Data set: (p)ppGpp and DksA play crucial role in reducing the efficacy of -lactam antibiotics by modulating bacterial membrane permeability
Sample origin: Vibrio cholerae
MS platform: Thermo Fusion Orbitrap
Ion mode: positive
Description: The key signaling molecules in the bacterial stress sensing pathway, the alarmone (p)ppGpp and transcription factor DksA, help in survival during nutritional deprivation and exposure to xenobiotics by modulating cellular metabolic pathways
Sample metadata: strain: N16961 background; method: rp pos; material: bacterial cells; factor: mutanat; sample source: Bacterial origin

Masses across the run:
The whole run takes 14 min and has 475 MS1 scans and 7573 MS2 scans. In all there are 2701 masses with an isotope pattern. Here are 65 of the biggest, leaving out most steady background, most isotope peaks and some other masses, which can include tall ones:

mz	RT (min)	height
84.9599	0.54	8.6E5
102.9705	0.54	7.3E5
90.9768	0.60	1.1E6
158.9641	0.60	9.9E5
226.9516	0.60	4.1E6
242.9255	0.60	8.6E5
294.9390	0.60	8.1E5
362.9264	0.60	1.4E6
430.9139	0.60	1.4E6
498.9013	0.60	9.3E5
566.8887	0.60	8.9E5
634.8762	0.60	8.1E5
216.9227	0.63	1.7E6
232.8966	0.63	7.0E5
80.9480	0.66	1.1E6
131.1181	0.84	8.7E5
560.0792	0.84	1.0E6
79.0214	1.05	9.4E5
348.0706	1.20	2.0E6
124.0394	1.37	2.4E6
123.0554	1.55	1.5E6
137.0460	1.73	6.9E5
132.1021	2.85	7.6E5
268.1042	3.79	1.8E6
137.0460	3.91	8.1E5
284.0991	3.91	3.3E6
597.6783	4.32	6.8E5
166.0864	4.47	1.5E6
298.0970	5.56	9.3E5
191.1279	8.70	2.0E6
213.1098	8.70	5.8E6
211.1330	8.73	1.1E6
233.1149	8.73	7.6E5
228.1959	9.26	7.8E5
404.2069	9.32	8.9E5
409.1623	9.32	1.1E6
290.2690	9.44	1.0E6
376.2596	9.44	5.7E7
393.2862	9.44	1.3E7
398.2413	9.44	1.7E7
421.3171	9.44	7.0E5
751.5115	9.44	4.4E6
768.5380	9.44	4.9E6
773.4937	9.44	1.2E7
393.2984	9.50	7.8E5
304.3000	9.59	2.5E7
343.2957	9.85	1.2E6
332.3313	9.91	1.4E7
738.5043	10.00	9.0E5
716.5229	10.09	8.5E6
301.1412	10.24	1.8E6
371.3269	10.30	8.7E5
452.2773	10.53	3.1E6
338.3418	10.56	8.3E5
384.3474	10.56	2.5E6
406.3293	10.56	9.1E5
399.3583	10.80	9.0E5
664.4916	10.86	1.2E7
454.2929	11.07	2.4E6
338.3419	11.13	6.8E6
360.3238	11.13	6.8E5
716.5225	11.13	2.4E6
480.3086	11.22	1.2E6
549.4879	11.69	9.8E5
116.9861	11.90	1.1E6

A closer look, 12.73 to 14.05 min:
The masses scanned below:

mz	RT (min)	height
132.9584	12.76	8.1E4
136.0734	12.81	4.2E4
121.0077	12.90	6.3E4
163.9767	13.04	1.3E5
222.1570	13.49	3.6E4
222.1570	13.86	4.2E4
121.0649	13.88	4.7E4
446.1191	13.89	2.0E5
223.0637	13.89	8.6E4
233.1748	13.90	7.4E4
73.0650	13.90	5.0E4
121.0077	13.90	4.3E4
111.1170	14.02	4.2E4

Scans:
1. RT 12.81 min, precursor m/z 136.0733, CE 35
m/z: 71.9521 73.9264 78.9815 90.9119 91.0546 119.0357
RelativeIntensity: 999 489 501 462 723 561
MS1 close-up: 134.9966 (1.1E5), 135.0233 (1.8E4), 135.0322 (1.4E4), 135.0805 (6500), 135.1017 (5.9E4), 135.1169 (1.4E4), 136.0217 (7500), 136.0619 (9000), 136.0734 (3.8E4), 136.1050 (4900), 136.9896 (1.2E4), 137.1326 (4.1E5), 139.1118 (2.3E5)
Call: Ion formula C6H11NNaO+; adduct and structure open. This ion alone may not settle the call. Much of the strong signal is not assigned to this ion.

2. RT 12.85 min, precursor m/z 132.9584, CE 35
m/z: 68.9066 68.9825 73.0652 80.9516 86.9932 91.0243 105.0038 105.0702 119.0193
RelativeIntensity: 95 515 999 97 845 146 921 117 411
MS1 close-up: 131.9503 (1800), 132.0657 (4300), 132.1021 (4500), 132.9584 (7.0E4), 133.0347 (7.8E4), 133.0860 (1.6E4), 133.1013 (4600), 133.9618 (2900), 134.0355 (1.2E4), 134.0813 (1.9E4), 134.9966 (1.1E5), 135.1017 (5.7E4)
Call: No confident match or formula. The spectrum may be mixed.

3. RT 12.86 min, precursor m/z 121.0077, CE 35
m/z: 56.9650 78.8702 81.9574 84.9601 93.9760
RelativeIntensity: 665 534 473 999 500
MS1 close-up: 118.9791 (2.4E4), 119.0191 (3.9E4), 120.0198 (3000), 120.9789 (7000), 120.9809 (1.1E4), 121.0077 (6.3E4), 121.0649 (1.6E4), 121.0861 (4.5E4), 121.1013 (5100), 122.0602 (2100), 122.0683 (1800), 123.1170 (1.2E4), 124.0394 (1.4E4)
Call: Reads as inorganic or metal-containing ion. The spectrum may be mixed.

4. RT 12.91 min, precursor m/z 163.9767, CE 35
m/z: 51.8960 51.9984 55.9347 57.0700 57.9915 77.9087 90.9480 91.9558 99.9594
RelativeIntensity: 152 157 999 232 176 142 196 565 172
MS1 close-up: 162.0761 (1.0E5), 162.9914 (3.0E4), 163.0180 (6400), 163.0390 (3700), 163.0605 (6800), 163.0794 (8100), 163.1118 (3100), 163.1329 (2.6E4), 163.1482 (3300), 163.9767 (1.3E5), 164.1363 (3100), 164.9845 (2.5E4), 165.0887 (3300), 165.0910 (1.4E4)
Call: Reads as inorganic or metal-containing ion.

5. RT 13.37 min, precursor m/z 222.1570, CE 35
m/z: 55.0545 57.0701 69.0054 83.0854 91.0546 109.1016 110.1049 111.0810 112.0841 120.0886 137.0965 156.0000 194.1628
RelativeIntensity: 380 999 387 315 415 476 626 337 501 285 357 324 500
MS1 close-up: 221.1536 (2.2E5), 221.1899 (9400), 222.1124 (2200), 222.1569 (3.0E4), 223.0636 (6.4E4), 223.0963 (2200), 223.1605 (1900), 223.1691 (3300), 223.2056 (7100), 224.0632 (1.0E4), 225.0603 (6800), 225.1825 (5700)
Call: Tentatively 2,6-Di-tert-butyl-1,4-benzoquinone, CC(C)(C)C1=CC(=O)C=C(C(C)(C)C)C1=O (C14H20O2, [M+H]+). What was isolated is the M+1 isotope of that ion.

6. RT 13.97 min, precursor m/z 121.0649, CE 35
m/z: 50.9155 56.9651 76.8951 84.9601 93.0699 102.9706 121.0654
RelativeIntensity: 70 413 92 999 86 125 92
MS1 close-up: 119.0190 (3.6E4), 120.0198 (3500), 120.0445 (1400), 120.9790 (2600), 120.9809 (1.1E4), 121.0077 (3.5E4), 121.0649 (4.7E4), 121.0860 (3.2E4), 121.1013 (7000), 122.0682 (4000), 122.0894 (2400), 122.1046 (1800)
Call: Best ion formula, uncertain: C8H9O+. May be an in-source fragment. Much of the strong signal is not assigned to this ion. The spectrum may be mixed.

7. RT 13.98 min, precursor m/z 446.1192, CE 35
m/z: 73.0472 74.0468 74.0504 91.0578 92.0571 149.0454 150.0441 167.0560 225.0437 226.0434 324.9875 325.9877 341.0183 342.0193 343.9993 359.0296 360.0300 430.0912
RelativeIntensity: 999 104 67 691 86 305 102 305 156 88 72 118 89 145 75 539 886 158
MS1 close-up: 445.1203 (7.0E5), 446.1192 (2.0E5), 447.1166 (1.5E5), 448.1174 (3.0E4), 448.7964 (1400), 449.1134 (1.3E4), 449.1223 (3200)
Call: Reads as siloxane background ion.

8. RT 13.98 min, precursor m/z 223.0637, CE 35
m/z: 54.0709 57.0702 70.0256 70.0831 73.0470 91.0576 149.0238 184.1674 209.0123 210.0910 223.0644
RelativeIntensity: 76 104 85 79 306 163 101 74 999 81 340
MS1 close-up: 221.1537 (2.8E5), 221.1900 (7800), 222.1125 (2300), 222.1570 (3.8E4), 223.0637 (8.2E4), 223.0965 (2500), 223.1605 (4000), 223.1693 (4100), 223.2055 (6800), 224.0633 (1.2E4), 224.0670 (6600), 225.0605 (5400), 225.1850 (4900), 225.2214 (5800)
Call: Reads as metal adduct ion.

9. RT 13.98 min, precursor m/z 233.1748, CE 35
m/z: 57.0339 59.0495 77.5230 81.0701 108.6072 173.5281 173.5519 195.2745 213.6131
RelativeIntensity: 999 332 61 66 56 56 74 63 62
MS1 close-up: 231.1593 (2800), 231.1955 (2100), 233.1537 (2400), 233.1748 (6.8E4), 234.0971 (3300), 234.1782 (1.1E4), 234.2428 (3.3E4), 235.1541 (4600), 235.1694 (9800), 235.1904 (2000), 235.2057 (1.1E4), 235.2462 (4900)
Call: Ion formula C12H25O4+; adduct and structure open.
Peak formulas, by exact mass:
- 57.0339 C3H5O+
- 59.0495 C3H7O+
- 81.0701 C6H9+
Ranked candidates:
- C=CCOCC(C)OCC(C)OCC(C)O as [M+H]+, p=0.05
- Tetrapropylene glycol, CC(O)COC(C)COC(C)COC(C)CO as [M+H-H2O]+, p=0.05
- none of these, p=0.90

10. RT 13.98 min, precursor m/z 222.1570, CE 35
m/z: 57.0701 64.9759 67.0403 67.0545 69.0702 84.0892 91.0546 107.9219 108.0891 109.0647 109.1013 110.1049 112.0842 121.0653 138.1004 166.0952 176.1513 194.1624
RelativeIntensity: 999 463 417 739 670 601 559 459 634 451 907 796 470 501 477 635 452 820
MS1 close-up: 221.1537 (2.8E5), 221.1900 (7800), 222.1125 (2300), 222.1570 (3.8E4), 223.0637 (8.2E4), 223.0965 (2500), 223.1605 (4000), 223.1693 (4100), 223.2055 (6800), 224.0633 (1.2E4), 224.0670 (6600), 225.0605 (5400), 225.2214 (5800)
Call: Ion formula C14H21O2+; adduct and structure open. What was isolated is the M+1 isotope of that ion.

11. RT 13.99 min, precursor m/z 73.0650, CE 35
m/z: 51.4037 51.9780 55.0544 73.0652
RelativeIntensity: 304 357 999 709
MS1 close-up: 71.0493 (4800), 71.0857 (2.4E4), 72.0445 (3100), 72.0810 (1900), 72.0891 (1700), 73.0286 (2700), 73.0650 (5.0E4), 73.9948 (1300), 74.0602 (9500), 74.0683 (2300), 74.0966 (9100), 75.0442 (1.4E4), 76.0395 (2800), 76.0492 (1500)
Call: Best ion formula, uncertain: C4H9O+.
Peak formulas, by exact mass:
- 55.0544 C4H7+
- 73.0652 C4H9O+ precursor
Ranked candidates for C4H8O [M+H]+:
- 2-methylpropanal, CC(C)C=O, p=0.14
- Butanone, CCC(C)=O, p=0.07
- none of these, p=0.79

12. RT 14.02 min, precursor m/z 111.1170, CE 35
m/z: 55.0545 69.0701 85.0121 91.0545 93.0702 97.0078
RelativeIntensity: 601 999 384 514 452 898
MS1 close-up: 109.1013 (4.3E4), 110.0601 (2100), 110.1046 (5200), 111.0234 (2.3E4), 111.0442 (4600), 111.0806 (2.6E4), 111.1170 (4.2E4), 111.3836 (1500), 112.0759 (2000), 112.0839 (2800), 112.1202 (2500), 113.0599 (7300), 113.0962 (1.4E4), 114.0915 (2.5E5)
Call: Ion formula C8H15+; adduct and structure open. The spectrum may be mixed.

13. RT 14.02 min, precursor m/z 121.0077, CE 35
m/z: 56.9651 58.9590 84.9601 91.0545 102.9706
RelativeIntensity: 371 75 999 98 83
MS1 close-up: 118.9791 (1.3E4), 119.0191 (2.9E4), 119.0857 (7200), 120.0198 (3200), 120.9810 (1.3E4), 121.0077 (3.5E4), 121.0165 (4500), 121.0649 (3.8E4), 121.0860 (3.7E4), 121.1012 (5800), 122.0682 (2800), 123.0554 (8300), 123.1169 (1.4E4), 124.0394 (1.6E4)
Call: Probably not a sample metabolite as such: calcium adduct ion, CaC4H5N2+. The spectrum may be mixed.

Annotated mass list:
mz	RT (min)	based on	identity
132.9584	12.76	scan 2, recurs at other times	unknown (perhaps background, or a peak's tail)
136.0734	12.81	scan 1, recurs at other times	probably C6H11NNaO+ (the spectrum may be mixed) (perhaps background, or a peak's tail)
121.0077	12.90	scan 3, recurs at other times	probably an inorganic or metal-containing ion (perhaps background, or a peak's tail)
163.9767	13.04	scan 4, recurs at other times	probably an inorganic or metal-containing ion (perhaps background, or a peak's tail)
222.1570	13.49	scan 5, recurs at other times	perhaps an isotope peak of C14H21O2+ (perhaps background, or a peak's tail)
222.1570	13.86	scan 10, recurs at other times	perhaps an isotope peak of C14H21O2+ (perhaps background, or a peak's tail)
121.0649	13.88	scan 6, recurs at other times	tentatively C8H9O+ (the spectrum may be mixed) (perhaps background, or a peak's tail)
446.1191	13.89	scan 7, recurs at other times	probably a siloxane background ion (perhaps background, or a peak's tail)
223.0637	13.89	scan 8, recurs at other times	probably a metal adduct ion (perhaps background, or a peak's tail)
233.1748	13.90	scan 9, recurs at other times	C12H25O4+ (perhaps background, or a peak's tail)
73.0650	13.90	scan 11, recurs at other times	tentatively C4H9O+ (perhaps background, or a peak's tail)
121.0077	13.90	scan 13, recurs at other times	probably a calcium adduct ion (perhaps background, or a peak's tail)
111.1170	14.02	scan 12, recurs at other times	probably C8H15+ (the spectrum may be mixed) (perhaps background, or a peak's tail)